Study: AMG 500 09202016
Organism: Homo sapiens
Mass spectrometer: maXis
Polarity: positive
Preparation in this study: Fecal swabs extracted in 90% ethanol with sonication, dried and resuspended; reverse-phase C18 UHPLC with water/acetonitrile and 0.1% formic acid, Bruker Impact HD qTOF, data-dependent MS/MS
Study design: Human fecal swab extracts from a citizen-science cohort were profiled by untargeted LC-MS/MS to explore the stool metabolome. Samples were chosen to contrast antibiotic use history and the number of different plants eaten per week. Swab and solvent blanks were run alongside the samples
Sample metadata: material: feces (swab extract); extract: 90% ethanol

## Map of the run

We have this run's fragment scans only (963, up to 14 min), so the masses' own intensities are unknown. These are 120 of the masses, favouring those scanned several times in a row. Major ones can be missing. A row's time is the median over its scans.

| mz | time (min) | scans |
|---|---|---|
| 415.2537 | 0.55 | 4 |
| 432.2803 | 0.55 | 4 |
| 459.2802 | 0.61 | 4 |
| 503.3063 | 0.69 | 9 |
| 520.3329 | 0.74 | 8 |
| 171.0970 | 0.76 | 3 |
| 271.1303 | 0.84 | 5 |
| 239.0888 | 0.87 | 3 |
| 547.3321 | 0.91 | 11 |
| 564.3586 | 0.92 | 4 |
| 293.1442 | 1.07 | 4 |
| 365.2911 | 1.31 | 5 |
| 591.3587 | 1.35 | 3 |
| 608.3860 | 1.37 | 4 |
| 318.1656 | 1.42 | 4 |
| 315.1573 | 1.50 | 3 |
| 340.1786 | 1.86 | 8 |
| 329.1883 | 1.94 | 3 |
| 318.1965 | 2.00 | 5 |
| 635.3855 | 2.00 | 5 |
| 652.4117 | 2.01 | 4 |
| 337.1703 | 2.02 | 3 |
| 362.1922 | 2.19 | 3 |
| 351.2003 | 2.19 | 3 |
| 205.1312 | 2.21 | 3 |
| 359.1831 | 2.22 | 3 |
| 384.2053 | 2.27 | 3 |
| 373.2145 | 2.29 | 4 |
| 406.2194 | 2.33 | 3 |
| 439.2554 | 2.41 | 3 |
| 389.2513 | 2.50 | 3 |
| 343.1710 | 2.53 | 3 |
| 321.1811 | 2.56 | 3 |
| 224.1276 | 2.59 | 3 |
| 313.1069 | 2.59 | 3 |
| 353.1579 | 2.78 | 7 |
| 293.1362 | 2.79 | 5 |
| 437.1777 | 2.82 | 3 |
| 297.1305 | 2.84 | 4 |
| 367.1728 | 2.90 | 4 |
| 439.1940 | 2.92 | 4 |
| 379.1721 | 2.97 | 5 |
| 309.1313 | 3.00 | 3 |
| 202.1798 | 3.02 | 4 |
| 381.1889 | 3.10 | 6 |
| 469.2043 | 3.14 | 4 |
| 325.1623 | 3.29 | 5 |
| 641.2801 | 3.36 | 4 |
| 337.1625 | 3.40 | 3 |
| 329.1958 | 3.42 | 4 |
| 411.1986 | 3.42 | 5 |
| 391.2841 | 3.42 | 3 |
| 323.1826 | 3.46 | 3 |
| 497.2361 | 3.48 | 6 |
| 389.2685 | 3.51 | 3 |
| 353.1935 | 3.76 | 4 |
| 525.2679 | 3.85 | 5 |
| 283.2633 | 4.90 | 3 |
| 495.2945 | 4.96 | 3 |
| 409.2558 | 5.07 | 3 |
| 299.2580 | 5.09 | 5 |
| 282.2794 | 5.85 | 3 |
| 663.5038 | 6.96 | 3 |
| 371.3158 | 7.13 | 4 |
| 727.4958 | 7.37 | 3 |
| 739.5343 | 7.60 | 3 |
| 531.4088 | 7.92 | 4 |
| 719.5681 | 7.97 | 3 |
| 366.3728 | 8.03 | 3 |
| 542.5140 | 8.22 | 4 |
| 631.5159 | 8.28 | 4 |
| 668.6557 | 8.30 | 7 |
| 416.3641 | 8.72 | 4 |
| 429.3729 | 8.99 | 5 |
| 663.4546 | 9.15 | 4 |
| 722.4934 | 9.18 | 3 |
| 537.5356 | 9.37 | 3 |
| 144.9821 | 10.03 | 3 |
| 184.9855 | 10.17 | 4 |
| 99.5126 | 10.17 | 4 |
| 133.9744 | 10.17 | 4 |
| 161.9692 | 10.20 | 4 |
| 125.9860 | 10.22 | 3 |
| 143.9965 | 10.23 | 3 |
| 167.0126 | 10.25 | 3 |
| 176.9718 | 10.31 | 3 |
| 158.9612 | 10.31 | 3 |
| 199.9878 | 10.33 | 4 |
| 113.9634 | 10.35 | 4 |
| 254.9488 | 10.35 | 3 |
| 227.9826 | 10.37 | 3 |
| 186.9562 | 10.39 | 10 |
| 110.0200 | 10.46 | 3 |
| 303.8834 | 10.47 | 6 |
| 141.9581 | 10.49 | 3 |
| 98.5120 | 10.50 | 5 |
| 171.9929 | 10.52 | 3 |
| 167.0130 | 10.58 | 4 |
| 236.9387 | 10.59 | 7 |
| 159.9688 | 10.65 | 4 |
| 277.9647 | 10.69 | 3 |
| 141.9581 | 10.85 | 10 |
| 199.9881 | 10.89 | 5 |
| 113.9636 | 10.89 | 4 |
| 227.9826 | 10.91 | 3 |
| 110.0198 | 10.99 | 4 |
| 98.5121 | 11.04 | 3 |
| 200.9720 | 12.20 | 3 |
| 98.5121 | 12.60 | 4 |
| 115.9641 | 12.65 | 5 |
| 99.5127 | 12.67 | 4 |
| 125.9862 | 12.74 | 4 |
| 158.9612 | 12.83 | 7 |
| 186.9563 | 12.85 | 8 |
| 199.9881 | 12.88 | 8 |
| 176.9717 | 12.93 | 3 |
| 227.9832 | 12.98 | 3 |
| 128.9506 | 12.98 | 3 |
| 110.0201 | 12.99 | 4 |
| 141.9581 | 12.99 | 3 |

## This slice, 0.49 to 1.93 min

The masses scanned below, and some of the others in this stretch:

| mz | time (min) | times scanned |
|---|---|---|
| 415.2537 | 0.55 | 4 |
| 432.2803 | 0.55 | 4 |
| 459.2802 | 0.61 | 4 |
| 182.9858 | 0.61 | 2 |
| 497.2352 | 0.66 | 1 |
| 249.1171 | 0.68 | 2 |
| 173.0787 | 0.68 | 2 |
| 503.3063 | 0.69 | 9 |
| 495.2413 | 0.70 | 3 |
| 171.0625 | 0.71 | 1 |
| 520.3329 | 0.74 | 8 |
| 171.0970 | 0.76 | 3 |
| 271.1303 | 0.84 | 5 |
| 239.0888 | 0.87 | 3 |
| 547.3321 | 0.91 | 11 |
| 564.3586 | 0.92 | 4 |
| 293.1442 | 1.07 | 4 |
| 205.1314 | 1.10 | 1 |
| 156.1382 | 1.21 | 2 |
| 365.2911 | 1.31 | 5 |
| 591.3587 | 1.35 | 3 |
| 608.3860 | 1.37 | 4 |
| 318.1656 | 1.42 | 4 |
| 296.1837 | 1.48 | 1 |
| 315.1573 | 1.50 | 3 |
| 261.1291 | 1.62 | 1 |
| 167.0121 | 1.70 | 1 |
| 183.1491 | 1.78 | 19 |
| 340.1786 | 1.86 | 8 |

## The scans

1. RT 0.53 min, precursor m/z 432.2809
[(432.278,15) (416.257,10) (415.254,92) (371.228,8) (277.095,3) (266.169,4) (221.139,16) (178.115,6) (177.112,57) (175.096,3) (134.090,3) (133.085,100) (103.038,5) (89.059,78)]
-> Likely Nonaethylene glycol, OCCOCCOCCOCCOCCOCCOCCOCCOCCO (C18H38O10, [M+NH4]+). Likely class: Organooxygen compounds.
Assigned peaks: 89.059 C4H9O2+; 103.038 C4H7O3+; 133.085 C6H13O3+; 177.112 C8H17O4+; 221.139 C10H21O5+; 371.228 C16H35O9+ loss of C2H7NO; 415.254 C18H39O10+ loss of NH3; 432.278 precursor
Possible structures for C18H38O10 [M+NH4]+ (probability): Nonaethylene glycol, OCCOCCOCCOCCOCCOCCOCCOCCOCCO, p=0.85; other, p=0.15

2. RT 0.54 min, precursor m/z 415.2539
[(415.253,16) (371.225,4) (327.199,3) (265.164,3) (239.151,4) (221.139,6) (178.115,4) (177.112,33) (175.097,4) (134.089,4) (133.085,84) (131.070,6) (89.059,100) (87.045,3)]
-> Appears at about the same time as scan 1, and together they fit one molecule, C18H38O10, as [M+NH4]+ there and [M+H]+ here. Putatively Nonaethylene glycol (C18H38O10, [M+H]+): C(CO)OCCOCCOCCOCCOCCOCCOCCOCCO. (Organic oxygen compounds / Organooxygen compounds).
Assigned peaks: 89.059 C4H9O2+; 131.070 C6H11O3+; 133.085 C6H13O3+; 175.097 C8H15O4+; 177.112 C8H17O4+; 221.139 C10H21O5+ loss of C8H18O5; 265.164 C12H25O6+ loss of C6H14O4; 371.225 C16H35O9+ loss of C2H4O; 415.253 precursor

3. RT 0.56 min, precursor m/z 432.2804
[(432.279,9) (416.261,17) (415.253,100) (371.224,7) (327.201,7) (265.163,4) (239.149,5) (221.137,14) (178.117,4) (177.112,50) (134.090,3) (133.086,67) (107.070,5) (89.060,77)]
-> Likely Nonaethylene glycol, OCCOCCOCCOCCOCCOCCOCCOCCOCCO (C18H38O10, [M+NH4]+).
Assigned peaks: 89.060 C4H9O2+; 107.070 C4H11O3+; 133.086 C6H13O3+; 177.112 C8H17O4+; 239.149 C10H23O6+ loss of C8H19NO4; 327.201 C14H31O8+ loss of C4H11NO2; 415.253 C18H39O10+ loss of NH3; 432.279 precursor
Possible structures for C18H38O10 [M+NH4]+ (probability): Nonaethylene glycol, OCCOCCOCCOCCOCCOCCOCCOCCOCCO, p=0.86; other, p=0.14

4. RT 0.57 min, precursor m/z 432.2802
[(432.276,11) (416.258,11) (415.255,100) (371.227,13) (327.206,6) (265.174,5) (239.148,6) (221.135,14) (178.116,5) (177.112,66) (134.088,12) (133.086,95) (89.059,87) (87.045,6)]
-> Likely Nonaethylene glycol, OCCOCCOCCOCCOCCOCCOCCOCCOCCO (C18H38O10, [M+NH4]+).
Assigned peaks: 89.059 C4H9O2+; 133.086 C6H13O3+; 177.112 C8H17O4+; 239.148 C10H23O6+ loss of C8H19NO4; 371.227 C16H35O9+ loss of C2H7NO; 415.255 C18H39O10+ loss of NH3; 432.276 precursor
Possible structures for C18H38O10 [M+NH4]+ (probability): Nonaethylene glycol, OCCOCCOCCOCCOCCOCCOCCOCCOCCO, p=0.84; other, p=0.16

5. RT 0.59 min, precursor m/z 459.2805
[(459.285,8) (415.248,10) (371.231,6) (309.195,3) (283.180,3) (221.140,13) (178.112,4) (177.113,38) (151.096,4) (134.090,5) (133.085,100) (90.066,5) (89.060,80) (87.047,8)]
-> Likely decaethylene glycol, OCCOCCOCCOCCOCCOCCOCCOCCOCCOCCO (C20H42O11, [M+H]+).
Assigned peaks: 89.060 C4H9O2+; 133.085 C6H13O3+; 151.096 C6H15O4+; 177.113 C8H17O4+
Possible structures for C20H42O11 [M+H]+ (probability): decaethylene glycol, OCCOCCOCCOCCOCCOCCOCCOCCOCCOCCO, p=0.87; other, p=0.13

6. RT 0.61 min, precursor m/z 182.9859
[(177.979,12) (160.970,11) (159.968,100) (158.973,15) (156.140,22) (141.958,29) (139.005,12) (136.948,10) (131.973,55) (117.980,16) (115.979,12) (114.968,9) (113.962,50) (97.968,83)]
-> Likely inorganic or metal-containing ion.

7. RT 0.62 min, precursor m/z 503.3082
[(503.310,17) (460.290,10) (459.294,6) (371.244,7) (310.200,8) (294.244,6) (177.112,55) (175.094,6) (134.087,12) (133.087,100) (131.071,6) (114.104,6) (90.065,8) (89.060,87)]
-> Tentative composition C22H47O12+. A better scan would help confirm this.
Assigned peaks: 89.060 C4H9O2+; 131.071 C6H11O3+; 177.112 C8H17O4+; 371.244 C20H35O6+; 503.310 precursor

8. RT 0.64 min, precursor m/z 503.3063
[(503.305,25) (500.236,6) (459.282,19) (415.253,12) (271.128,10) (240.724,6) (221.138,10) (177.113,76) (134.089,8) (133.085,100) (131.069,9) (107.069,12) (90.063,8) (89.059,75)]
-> Likely undecaethylene glycol, OCCOCCOCCOCCOCCOCCOCCOCCOCCOCCOCCO (C22H46O12, [M+H]+). Likely class: Organooxygen compounds. A better scan would help confirm this.
Assigned peaks: 89.059 C4H9O2+; 133.085 C6H13O3+; 221.138 C10H21O5+; 415.253 C18H39O10+ loss of C4H8O2; 459.282 C20H43O11+ loss of C2H4O; 503.305 precursor
Possible structures for C22H46O12 [M+H]+ (probability): undecaethylene glycol, OCCOCCOCCOCCOCCOCCOCCOCCOCCOCCOCCO, p=0.77; other, p=0.23

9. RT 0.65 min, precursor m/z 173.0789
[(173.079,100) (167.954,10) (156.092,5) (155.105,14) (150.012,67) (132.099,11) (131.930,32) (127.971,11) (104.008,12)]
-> Tentative composition C6H14NaO4+. Another ion of the same compound would help confirm this. Much of the strong signal is not assigned to this ion.

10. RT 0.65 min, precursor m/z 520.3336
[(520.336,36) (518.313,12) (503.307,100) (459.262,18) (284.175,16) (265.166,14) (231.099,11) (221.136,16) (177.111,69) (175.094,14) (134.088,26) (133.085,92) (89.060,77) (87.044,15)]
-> Appears at about the same time as scan 8, and together they fit one molecule, C22H46O12, as [M+H]+ there and [M+NH4]+ here. Likely undecaethylene glycol, OCCOCCOCCOCCOCCOCCOCCOCCOCCOCCOCCO (C22H46O12, [M+NH4]+). A better scan would help confirm this.
Assigned peaks: 87.044 C4H7O2+; 89.060 C4H9O2+; 133.085 C6H13O3+; 177.111 C8H17O4+; 265.166 C15H23NO3+•; 503.307 C22H47O12+ loss of NH3; 520.336 precursor
Possible structures for C22H46O12 [M+NH4]+ (probability): undecaethylene glycol, OCCOCCOCCOCCOCCOCCOCCOCCOCCOCCOCCO, p=0.76; other, p=0.24

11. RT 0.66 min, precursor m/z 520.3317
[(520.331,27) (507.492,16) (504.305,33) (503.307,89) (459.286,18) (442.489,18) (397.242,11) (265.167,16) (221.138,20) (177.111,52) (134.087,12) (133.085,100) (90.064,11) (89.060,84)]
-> Comes out with scan 8, and together they fit one molecule, C22H46O12, as [M+H]+ there and [M+NH4]+ here. Likely undecaethylene glycol, OCCOCCOCCOCCOCCOCCOCCOCCOCCOCCOCCO (C22H46O12, [M+NH4]+). Likely class: Organooxygen compounds.
Assigned peaks: 89.060 C4H9O2+; 133.085 C6H13O3+; 177.111 C8H17O4+; 221.138 C10H21O5+; 265.167 C15H23NO3+•; 503.307 C22H47O12+ loss of NH3; 520.331 precursor
Possible structures for C22H46O12 [M+NH4]+ (probability): undecaethylene glycol, OCCOCCOCCOCCOCCOCCOCCOCCOCCOCCOCCO, p=0.87; other, p=0.13

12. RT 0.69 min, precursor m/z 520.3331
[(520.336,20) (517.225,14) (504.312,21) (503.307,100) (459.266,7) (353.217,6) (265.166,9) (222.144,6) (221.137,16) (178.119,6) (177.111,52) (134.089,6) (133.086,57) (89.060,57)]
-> Appears at about the same time as scan 8, and together they fit one molecule, C22H46O12, as [M+H]+ there and [M+NH4]+ here. Likely undecaethylene glycol, OCCOCCOCCOCCOCCOCCOCCOCCOCCOCCOCCO (C22H46O12, [M+NH4]+). Likely class: Organooxygen compounds.
Assigned peaks: 89.060 C4H9O2+; 133.086 C6H13O3+; 177.111 C8H17O4+; 221.137 C10H21O5+; 265.166 C12H25O6+; 503.307 C22H47O12+ loss of NH3; 520.336 precursor
Possible structures for C22H46O12 [M+NH4]+ (probability): undecaethylene glycol, OCCOCCOCCOCCOCCOCCOCCOCCOCCOCCOCCO, p=0.82; other, p=0.18

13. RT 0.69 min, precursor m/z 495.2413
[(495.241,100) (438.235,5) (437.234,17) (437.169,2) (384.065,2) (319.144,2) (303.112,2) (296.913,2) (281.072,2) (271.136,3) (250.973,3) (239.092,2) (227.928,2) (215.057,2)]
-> Tentative composition C20H40NaO12+. A better scan would help confirm this.

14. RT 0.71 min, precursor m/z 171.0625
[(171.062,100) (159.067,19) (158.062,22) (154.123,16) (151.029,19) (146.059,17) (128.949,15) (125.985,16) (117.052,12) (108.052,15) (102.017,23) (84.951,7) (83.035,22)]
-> Tentative composition C6H12NaO4+. Another ion of the same compound would help confirm this.

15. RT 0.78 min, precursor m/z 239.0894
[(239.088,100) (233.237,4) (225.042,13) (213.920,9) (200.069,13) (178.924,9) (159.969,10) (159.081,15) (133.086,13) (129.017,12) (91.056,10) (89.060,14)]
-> Tentative composition C10H16NaO5+. The call may need more than this one scan.

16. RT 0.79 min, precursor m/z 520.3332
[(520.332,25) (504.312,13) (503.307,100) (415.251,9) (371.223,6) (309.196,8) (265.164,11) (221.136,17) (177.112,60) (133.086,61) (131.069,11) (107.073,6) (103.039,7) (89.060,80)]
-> Comes out with scan 8, and together they fit one molecule, C22H46O12, as [M+H]+ there and [M+NH4]+ here. Likely undecaethylene glycol, OCCOCCOCCOCCOCCOCCOCCOCCOCCOCCOCCO (C22H46O12, [M+NH4]+). Likely class: Organooxygen compounds.
Assigned peaks: 89.060 C4H9O2+; 103.039 C4H7O3+; 133.086 C6H13O3+; 177.112 C8H17O4+; 265.164 C12H25O6+; 415.251 C18H39O10+ loss of C4H11NO2; 503.307 C22H47O12+ loss of NH3; 520.332 precursor
Possible structures for C22H46O12 [M+NH4]+ (probability): undecaethylene glycol, OCCOCCOCCOCCOCCOCCOCCOCCOCCOCCOCCO, p=0.84; other, p=0.16

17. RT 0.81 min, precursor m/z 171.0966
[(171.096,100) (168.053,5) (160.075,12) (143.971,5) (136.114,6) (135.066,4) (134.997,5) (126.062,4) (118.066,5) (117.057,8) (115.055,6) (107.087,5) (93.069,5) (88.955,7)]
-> No confident match or formula.

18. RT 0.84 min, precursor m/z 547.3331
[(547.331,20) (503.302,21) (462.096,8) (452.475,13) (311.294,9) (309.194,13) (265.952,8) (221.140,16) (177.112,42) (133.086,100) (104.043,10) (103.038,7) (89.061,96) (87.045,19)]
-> Tentative composition C24H51O13+. A better scan would help confirm this.

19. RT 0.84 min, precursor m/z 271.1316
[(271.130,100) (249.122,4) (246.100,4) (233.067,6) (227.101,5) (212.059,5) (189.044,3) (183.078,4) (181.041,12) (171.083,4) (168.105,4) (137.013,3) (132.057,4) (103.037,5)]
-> Losses from the precursor: C3H9N to 212.059.

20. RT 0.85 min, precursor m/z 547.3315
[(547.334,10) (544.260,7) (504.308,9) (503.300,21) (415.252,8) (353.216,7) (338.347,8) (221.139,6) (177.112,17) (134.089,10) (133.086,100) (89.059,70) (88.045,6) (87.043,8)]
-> Likely dodecaethylene glycol, OCCOCCOCCOCCOCCOCCOCCOCCOCCOCCOCCOCCO (C24H50O13, [M+H]+). Likely class: Organooxygen compounds.
Assigned peaks: 87.043 C4H7O2+; 89.059 C4H9O2+; 133.086 C6H13O3+; 177.112 C8H17O4+; 221.139 C10H21O5+; 353.216 C16H33O8+ loss of C8H18O5; 415.252 C18H39O10+ loss of C6H12O3; 547.334 precursor
Possible structures for C24H50O13 [M+H]+ (probability): dodecaethylene glycol, OCCOCCOCCOCCOCCOCCOCCOCCOCCOCCOCCOCCO, p=0.84; other, p=0.16

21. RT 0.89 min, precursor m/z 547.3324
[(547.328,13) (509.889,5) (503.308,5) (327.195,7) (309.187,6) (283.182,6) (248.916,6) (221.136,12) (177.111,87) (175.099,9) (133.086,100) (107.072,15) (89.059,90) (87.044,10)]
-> Likely dodecaethylene glycol, OCCOCCOCCOCCOCCOCCOCCOCCOCCOCCOCCOCCO (C24H50O13, [M+H]+). Likely class: Organooxygen compounds. A better scan would help confirm this.
Assigned peaks: 87.044 C4H7O2+; 89.059 C4H9O2+; 133.086 C6H13O3+; 177.111 C8H17O4+; 503.308 C22H47O12+ loss of C2H4O; 547.328 precursor
Possible structures for C24H50O13 [M+H]+ (probability): dodecaethylene glycol, OCCOCCOCCOCCOCCOCCOCCOCCOCCOCCOCCOCCO, p=0.77; OCCOCCOCCOCCOCCOCCCCOCCOCCOCCOCCOCCOO, p=0.03; other, p=0.20

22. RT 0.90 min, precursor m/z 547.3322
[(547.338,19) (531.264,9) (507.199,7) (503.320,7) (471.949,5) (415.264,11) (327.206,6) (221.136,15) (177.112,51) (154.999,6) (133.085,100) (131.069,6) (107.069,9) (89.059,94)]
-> Likely dodecaethylene glycol, OCCOCCOCCOCCOCCOCCOCCOCCOCCOCCOCCOCCO (C24H50O13, [M+H]+). A better scan would help confirm this.
Assigned peaks: 89.059 C4H9O2+; 131.069 C6H11O3+; 133.085 C6H13O3+; 177.112 C8H17O4+; 547.338 precursor
Possible structures for C24H50O13 [M+H]+ (probability): dodecaethylene glycol, OCCOCCOCCOCCOCCOCCOCCOCCOCCOCCOCCOCCO, p=0.77; OCCOCCOCCOCCOCCOCCCCOCCOCCOCCOCCOCCOO, p=0.06; other, p=0.17

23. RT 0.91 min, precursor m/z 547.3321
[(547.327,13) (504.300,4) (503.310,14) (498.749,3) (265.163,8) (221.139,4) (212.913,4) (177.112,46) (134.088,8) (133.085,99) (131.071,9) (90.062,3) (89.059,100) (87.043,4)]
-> [M+H]+ of C24H50O13; best candidate, uncertain: dodecaethylene glycol, OCCOCCOCCOCCOCCOCCOCCOCCOCCOCCOCCOCCO. Likely class: Organooxygen compounds.
Assigned peaks: 89.059 C4H9O2+; 133.085 C6H13O3+; 177.112 C8H17O4+; 221.139 C10H21O5+; 265.163 C12H25O6+; 547.327 precursor
Possible structures for C24H50O13 [M+H]+ (probability): dodecaethylene glycol, OCCOCCOCCOCCOCCOCCOCCOCCOCCOCCOCCOCCO, p=0.68; other, p=0.32

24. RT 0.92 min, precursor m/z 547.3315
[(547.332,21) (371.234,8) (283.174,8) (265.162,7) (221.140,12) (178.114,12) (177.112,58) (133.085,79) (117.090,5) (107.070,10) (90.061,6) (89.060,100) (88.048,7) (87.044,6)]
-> [M+H]+ of C24H50O13; best candidate, uncertain: dodecaethylene glycol, OCCOCCOCCOCCOCCOCCOCCOCCOCCOCCOCCOCCO. Likely class: Organooxygen compounds.
Assigned peaks: 87.044 C4H7O2+; 89.060 C4H9O2+; 107.070 C4H11O3+; 117.090 C6H13O2+; 133.085 C6H13O3+; 177.112 C8H17O4+; 283.174 C12H27O7+; 547.332 precursor
Possible structures for C24H50O13 [M+H]+ (probability): dodecaethylene glycol, OCCOCCOCCOCCOCCOCCOCCOCCOCCOCCOCCOCCO, p=0.68; other, p=0.32

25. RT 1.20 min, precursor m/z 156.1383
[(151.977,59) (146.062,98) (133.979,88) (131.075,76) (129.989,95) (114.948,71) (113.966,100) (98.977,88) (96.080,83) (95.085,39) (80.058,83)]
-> Tentative composition C9H18NO+.

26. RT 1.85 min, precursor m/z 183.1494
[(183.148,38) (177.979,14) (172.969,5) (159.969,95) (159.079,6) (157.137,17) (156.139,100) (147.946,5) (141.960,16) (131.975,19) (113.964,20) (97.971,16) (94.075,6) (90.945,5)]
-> Likely formula C10H18N2O ([M+H]+, ion C10H19N2O+). Much of the strong signal is not assigned to this ion.

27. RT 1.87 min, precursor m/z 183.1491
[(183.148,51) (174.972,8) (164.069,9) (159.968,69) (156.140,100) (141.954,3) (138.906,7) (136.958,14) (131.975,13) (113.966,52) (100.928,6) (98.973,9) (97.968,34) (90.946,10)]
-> Composition C10H19N2O+; not identified further. A better scan would help confirm this. Much of the strong signal is not assigned to this ion.

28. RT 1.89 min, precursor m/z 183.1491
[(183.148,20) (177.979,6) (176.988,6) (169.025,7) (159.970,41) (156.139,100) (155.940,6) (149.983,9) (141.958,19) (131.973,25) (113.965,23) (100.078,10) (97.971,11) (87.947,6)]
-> Likely formula C10H18N2O ([M+H]+, ion C10H19N2O+). Much of the strong signal is not assigned to this ion.

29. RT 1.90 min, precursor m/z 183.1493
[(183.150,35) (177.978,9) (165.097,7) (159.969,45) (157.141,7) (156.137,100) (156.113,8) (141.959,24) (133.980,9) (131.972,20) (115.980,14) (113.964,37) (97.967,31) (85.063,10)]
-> Likely formula C10H18N2O ([M+H]+, ion C10H19N2O+). Much of the strong signal is not assigned to this ion.

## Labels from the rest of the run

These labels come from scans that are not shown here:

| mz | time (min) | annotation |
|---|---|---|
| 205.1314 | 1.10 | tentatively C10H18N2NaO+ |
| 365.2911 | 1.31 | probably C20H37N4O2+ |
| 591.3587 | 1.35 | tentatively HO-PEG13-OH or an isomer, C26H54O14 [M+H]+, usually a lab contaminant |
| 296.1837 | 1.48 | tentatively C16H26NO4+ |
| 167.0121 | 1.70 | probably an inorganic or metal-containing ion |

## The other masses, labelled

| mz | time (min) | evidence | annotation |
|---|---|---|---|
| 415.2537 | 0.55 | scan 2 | putatively Nonaethylene glycol, C18H38O10 [M+H]+, usually a lab contaminant |
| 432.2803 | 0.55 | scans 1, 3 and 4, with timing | probably [M+NH4]+ of the molecule that gives 415.2537 (putatively Nonaethylene glycol), usually a lab contaminant |
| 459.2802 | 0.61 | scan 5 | likely decaethylene glycol, C20H42O11 [M+H]+, usually a lab contaminant |
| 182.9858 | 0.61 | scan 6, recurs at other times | probably an inorganic or metal-containing ion (perhaps background, or a peak's tail) |
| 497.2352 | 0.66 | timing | probably [M+K]+ of the molecule that gives 459.2802 (likely decaethylene glycol), usually a lab contaminant |
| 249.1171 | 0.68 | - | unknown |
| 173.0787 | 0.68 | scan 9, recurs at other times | tentatively C6H14NaO4+ (the spectrum may be mixed) (perhaps background, or a peak's tail) |
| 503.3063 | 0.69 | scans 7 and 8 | likely undecaethylene glycol, C22H46O12 [M+H]+, usually a lab contaminant |
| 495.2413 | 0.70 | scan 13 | tentatively C20H40NaO12+ |
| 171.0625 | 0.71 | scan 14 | tentatively C6H12NaO4+ |
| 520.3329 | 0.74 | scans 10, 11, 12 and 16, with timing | probably [M+NH4]+ of the molecule that gives 503.3063 (likely undecaethylene glycol), usually a lab contaminant |
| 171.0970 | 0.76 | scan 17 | unknown |
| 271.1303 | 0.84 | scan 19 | unknown |
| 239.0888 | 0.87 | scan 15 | tentatively C10H16NaO5+ |
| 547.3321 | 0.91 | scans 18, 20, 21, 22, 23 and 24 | likely dodecaethylene glycol, C24H50O13 [M+H]+, usually a lab contaminant |
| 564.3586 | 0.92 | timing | probably [M+NH4]+ of the molecule that gives 547.3321 (likely dodecaethylene glycol), usually a lab contaminant |
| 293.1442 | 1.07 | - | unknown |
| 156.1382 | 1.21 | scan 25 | tentatively C9H18NO+ |
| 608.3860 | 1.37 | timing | probably [M+NH4]+ of the molecule that gives 591.3587 (tentatively HO-PEG13-OH or an isomer), usually a lab contaminant |
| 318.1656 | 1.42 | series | likely an ethoxylated polymer, in a series 44.026 Da apart in neutral mass |
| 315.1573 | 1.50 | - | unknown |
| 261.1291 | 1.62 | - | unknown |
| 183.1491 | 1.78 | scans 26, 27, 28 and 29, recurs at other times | probably C10H18N2O [M+H]+ (the spectrum may be mixed) (perhaps background, or a peak's tail) |
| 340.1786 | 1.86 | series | likely an ethoxylated polymer, in a series 44.026 Da apart in neutral mass |

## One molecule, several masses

- At 0.55 min, 2 masses probably come from one molecule, putatively Nonaethylene glycol (C18H38O10), usually a lab contaminant: 415.2537 [M+H]+ and 432.2803 [M+NH4]+.
- At 0.61 min, 2 masses probably come from one molecule, likely decaethylene glycol (C20H42O11), usually a lab contaminant: 459.2802 [M+H]+ and 497.2352 [M+K]+.
- At 0.69 min, 2 masses probably come from one molecule, likely undecaethylene glycol (C22H46O12), usually a lab contaminant: 503.3063 [M+H]+ and 520.3329 [M+NH4]+.
- At 0.91 min, 2 masses probably come from one molecule, likely dodecaethylene glycol (C24H50O13), usually a lab contaminant: 547.3321 [M+H]+ and 564.3586 [M+NH4]+.
- At 1.35 min, 2 masses probably come from one molecule, tentatively HO-PEG13-OH or an isomer (C26H54O14), usually a lab contaminant: 591.3587 [M+H]+ and 608.3860 [M+NH4]+.